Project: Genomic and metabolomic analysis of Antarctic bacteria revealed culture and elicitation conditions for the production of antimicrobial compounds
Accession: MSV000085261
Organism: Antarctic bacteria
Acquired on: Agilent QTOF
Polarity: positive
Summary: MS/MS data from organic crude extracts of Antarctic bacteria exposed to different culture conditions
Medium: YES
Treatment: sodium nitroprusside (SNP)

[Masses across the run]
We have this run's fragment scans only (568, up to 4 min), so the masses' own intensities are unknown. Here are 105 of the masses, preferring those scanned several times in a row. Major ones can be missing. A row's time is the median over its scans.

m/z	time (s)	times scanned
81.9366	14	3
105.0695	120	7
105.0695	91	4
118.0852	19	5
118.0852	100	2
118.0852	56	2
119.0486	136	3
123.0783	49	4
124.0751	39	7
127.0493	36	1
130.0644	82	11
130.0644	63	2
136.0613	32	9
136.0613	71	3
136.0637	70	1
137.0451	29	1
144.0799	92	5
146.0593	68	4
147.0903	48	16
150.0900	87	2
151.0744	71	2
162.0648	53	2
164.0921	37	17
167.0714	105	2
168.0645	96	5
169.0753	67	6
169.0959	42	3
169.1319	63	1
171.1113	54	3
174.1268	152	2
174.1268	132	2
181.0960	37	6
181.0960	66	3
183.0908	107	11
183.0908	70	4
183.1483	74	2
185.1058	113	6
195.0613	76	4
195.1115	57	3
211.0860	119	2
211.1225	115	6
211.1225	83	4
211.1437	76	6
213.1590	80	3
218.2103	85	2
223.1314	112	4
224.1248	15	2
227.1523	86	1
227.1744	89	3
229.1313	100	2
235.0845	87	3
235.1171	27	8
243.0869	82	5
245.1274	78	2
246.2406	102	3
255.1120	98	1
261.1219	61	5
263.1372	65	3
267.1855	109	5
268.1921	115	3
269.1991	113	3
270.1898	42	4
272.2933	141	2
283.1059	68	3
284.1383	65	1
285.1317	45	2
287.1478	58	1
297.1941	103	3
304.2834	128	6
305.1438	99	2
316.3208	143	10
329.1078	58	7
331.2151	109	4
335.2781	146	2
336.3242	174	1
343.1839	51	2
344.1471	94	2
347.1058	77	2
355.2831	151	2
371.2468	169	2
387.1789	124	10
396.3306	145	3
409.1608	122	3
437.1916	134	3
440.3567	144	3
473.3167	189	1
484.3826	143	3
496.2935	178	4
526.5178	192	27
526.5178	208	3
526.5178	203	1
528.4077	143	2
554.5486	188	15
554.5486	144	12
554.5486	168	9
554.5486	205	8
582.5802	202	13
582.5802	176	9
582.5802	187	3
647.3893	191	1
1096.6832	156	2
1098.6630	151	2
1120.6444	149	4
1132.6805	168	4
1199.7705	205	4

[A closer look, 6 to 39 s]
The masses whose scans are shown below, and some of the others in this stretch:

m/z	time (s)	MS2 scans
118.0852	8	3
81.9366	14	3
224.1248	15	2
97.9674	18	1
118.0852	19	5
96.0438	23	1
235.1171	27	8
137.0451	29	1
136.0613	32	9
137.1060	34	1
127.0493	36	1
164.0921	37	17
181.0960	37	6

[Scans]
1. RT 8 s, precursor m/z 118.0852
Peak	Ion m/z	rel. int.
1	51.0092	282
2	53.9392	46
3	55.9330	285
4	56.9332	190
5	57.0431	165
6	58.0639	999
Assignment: Ion formula C5H12NO2+; adduct and structure open. Estimated probability 0.96.
Assigned peaks:
- 58.0639: C3H8N+ loss of C2H4O2

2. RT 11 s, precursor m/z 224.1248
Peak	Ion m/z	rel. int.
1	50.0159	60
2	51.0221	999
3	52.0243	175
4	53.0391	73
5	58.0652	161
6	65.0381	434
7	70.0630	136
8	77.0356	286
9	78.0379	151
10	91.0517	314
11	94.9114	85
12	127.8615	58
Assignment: Ion formula C12H18NO3+; adduct and structure open. This scan alone may not settle the call. Estimated probability 0.93.
Assigned peaks:
- 65.0381: C5H5+
- 58.0652: C3H8N+
- 53.0391: C4H5+
- 51.0221: C4H3+

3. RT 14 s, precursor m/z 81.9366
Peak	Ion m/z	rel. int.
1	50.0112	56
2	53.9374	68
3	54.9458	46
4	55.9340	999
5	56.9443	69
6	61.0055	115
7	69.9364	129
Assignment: Likely inorganic or metal-containing ion. Estimated probability 0.80.

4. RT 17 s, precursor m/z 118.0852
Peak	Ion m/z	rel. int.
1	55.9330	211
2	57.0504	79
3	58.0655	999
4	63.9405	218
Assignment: Ion formula C5H12NO2+; adduct and structure open. Estimated probability 0.98.
Assigned peaks:
- 58.0655: C3H8N+ loss of C2H4O2

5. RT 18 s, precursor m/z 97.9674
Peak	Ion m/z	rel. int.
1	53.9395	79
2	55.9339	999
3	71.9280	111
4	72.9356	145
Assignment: Likely inorganic or metal-containing ion. Estimated probability 0.80.

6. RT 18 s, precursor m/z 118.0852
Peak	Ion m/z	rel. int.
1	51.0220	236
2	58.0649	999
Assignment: Ion formula C5H12NO2+; adduct and structure open. Estimated probability 0.98.
Assigned peaks:
- 58.0649: C3H8N+ loss of C2H4O2
- 51.0220: C4H3+

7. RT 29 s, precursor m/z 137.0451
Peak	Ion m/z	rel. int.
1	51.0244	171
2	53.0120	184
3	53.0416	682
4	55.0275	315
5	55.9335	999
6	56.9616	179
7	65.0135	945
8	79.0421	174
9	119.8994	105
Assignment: Tentative composition C5H5N4O+. Much of the strong signal is not assigned to this ion.

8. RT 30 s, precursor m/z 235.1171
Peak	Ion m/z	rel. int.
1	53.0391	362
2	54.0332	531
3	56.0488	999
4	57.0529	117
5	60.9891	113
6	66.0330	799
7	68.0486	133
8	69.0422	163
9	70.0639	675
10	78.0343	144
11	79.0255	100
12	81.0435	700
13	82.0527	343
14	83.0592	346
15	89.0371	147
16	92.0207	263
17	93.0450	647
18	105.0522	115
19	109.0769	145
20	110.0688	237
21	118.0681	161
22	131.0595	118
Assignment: Tentatively Cyclo(his-pro), O=C1C(Cc2cnc[nH]2)N=C(O)C2CCCN12 or a related isomer (C11H14N4O2, [M+H]+). Estimated probability 0.66. Likely class: Carboxylic acids and derivatives.
Ranked candidates for C11H14N4O2 [M+H]+:
- Cyclo(his-pro), O=C1C(Cc2cnc[nH]2)N=C(O)C2CCCN12, p=0.34
- none of these, p=0.66
Assigned peaks:
- 131.0595: C8H7N2+
- 109.0769: C6H9N2+
- 93.0450: C5H5N2+
- 89.0371: C7H5+
- 83.0592: C4H7N2+
- 81.0435: C4H5N2+
- 78.0343: C5H4N+
- 70.0639: C4H8N+
- 68.0486: C4H6N+
- 66.0330: C4H4N+
- 56.0488: C3H6N+
- 54.0332: C3H4N+
- 53.0391: C4H5+

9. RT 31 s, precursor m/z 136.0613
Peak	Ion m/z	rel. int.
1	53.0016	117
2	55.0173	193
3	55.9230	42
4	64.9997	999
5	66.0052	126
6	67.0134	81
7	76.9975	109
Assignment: Tentative composition C5H6N5+. This scan alone may not settle the call. Much of the strong signal is not assigned to this ion.

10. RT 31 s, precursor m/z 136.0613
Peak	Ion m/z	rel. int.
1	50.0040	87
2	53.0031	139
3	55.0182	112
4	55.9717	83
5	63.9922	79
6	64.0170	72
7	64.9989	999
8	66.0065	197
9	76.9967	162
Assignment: Tentative composition C5H6N5+. This scan alone may not settle the call. Much of the strong signal is not assigned to this ion.

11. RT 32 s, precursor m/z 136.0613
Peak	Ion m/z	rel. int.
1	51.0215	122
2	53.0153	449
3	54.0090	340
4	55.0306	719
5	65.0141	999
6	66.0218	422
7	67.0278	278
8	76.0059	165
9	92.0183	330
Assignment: Ion formula C5H6N5+; adduct and structure open. Estimated probability 1.00.
Assigned peaks:
- 67.0278: C3H3N2+ loss of C2H3N3
- 65.0141: C3HN2+ loss of C2H5N3

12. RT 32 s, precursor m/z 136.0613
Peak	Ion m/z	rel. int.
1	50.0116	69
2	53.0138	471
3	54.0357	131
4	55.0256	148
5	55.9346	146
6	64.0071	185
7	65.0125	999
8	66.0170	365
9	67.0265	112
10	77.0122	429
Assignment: Ion formula C5H6N5+; adduct and structure open. This scan alone may not settle the call. Estimated probability 0.98.
Assigned peaks:
- 77.0122: C4HN2+ loss of CH5N3
- 65.0125: C3HN2+ loss of C2H5N3
- 53.0138: C2HN2+ loss of C3H5N3

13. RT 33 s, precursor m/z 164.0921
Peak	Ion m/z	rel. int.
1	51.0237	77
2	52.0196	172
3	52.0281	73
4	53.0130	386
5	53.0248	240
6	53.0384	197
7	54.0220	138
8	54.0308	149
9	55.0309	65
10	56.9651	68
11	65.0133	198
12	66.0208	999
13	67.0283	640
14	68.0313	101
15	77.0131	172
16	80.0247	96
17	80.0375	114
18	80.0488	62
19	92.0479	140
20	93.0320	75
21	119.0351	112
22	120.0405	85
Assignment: [M+H]+ of C7H9N5, probably 6-dimethylaminopurine, CN(C)c1ncnc2nc[nH]c12. Estimated probability 0.84.
Ranked candidates for C7H9N5 [M+H]+:
- 6-dimethylaminopurine, CN(C)c1ncnc2nc[nH]c12, p=0.84
- none of these, p=0.16
Assigned peaks:
- 119.0351: C5H3N4+ loss of C2H7N
- 80.0488: C5H6N+ loss of C2H4N4
- 80.0247: C3H2N3+ loss of C4H8N2
- 77.0131: C4HN2+ loss of C3H9N3
- 67.0283: C3H3N2+ loss of C4H7N3
- 65.0133: C3HN2+ loss of C4H9N3
- 53.0384: C4H5+
- 53.0130: C2HN2+
- 52.0196: C3H2N+
- 51.0237: C4H3+

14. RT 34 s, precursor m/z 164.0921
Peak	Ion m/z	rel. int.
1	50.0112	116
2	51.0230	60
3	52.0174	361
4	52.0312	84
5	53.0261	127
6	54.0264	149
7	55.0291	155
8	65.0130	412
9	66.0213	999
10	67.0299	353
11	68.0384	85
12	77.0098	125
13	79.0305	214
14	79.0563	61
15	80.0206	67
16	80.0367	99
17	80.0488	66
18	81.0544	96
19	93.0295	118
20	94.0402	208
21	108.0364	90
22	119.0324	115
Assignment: Tentatively 6-dimethylaminopurine, CN(C)c1ncnc2nc[nH]c12 (C7H9N5, [M+H]+). Estimated probability 0.68.
Ranked candidates for C7H9N5 [M+H]+:
- 6-dimethylaminopurine, CN(C)c1ncnc2nc[nH]c12, p=0.68
- none of these, p=0.32
Assigned peaks:
- 94.0402: C4H4N3+ loss of C3H6N2
- 80.0488: C5H6N+ loss of C2H4N4
- 67.0299: C3H3N2+ loss of C4H7N3
- 65.0130: C3HN2+ loss of C4H9N3
- 55.0291: C2H3N2+
- 52.0174: C3H2N+
- 51.0230: C4H3+

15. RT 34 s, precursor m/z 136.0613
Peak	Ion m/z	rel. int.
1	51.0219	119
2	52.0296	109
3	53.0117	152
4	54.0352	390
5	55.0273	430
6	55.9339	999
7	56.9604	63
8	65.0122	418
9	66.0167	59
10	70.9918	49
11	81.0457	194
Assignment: Ion formula C5H6N5+; adduct and structure open. Estimated probability 1.00.
Assigned peaks:
- 81.0457: C4H5N2+ loss of CHN3
- 65.0122: C3HN2+ loss of C2H5N3
- 55.0273: C2H3N2+ loss of C3H3N3
- 54.0352: C3H4N+ loss of C2H2N4
- 53.0117: C2HN2+ loss of C3H5N3

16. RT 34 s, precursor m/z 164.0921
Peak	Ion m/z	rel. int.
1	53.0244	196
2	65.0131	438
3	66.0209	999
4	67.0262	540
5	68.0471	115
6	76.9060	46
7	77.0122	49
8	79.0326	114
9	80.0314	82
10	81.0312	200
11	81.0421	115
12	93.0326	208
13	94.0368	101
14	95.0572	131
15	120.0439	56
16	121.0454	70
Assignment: Tentatively 6-dimethylaminopurine, CN(C)c1ncnc2nc[nH]c12 (C7H9N5, [M+H]+). Estimated probability 0.69. Likely class: Imidazopyrimidines.
Ranked candidates for C7H9N5 [M+H]+:
- 6-dimethylaminopurine, CN(C)c1ncnc2nc[nH]c12, p=0.69
- none of these, p=0.31
Assigned peaks:
- 77.0122: C4HN2+ loss of C3H9N3
- 65.0131: C3HN2+ loss of C4H9N3

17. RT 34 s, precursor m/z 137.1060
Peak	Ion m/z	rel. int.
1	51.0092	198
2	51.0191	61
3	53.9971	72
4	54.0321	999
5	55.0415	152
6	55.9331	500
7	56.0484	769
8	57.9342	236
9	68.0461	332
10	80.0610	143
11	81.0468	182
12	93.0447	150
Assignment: Tentative composition C8H13N2+. Estimated probability 0.64.
Ranked candidates for C8H12N2 [M+H]+:
- 5-ethenyl-2,6-dimethyl-2,3-dihydropyrazine, C=CC1=NCC(C)N=C1C, p=0.12
- 2,3,5,6-Tetramethylpyrazine, Cc1nc(C)c(C)nc1C, p=0.07
- 6-ethenyl-2,5-dimethyl-2,3-dihydropyrazine, C=CC1=NC(C)CN=C1C, p=0.04
- N-(cyclobutylideneamino)cyclobutanimine, C1CC(=NN=C2CCC2)C1, p=0.03
- none of these, p=0.74
Assigned peaks:
- 93.0447: C5H5N2+ loss of C3H8
- 56.0484: C3H6N+ loss of C5H7N
- 54.0321: C3H4N+ loss of C5H9N

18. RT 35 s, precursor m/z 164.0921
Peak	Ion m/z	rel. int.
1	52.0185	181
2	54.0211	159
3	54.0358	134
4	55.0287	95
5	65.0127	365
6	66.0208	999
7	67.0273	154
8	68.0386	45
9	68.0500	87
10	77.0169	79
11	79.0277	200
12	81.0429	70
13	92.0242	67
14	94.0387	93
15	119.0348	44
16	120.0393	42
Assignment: [M+H]+ of C7H9N5, probably 6-dimethylaminopurine, CN(C)c1ncnc2nc[nH]c12. Estimated probability 0.86.
Ranked candidates for C7H9N5 [M+H]+:
- 6-dimethylaminopurine, CN(C)c1ncnc2nc[nH]c12, p=0.86
- none of these, p=0.14
Assigned peaks:
- 119.0348: C5H3N4+ loss of C2H7N
- 94.0387: C4H4N3+ loss of C3H6N2
- 92.0242: C4H2N3+ loss of C3H8N2
- 81.0429: C4H5N2+ loss of C3H5N3
- 79.0277: C4H3N2+ loss of C3H7N3
- 68.0500: C4H6N+ loss of C3H4N4
- 67.0273: C3H3N2+ loss of C4H7N3
- 65.0127: C3HN2+ loss of C4H9N3
- 55.0287: C2H3N2+
- 52.0185: C3H2N+

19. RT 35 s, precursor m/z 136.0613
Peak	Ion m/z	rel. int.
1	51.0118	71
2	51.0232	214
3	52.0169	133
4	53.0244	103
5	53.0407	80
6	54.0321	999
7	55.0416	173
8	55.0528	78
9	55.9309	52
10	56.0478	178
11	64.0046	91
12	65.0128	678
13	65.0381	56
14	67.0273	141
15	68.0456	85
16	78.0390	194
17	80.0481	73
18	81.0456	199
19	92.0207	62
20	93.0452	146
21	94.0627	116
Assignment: Ion formula C5H6N5+; adduct and structure open. This scan alone may not settle the call. Estimated probability 0.97.
Assigned peaks:
- 81.0456: C4H5N2+ loss of CHN3
- 67.0273: C3H3N2+ loss of C2H3N3
- 65.0128: C3HN2+ loss of C2H5N3
- 54.0321: C3H4N+ loss of C2H2N4
- 52.0169: C3H2N+ loss of C2H4N4

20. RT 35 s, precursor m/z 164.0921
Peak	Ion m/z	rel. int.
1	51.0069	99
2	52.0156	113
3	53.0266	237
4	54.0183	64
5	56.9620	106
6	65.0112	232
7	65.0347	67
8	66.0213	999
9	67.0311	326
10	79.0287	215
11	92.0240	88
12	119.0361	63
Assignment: Tentatively 6-dimethylaminopurine, CN(C)c1ncnc2nc[nH]c12 (C7H9N5, [M+H]+). This scan alone may not settle the call. Estimated probability 0.67.
Ranked candidates for C7H9N5 [M+H]+:
- 6-dimethylaminopurine, CN(C)c1ncnc2nc[nH]c12, p=0.67
- none of these, p=0.33
Assigned peaks:
- 119.0361: C5H3N4+ loss of C2H7N
- 92.0240: C4H2N3+ loss of C3H8N2
- 79.0287: C4H3N2+ loss of C3H7N3

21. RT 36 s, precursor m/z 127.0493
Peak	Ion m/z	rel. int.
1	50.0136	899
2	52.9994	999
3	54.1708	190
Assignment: Tentative composition C5H7N2O2+. Much of the strong signal is not assigned to this ion.

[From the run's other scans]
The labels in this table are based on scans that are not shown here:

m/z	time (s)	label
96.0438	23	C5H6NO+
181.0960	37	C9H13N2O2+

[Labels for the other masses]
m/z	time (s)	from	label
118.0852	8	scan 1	C5H12NO2+
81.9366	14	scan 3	probably an inorganic or metal-containing ion
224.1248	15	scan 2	probably C12H18NO3+
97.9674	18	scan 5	probably an inorganic or metal-containing ion
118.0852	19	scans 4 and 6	C5H12NO2+
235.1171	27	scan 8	tentatively Cyclo(his-pro) or an isomer, C11H14N4O2 [M+H]+
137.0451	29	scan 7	tentatively C5H5N4O+ (the spectrum may be mixed)
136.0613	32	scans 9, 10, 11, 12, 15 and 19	tentatively C5H6N5+ (the spectrum may be mixed)
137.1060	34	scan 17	tentatively C8H13N2+
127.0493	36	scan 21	tentatively C5H7N2O2+ (the spectrum may be mixed)
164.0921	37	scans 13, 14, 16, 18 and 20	likely 6-dimethylaminopurine, C7H9N5 [M+H]+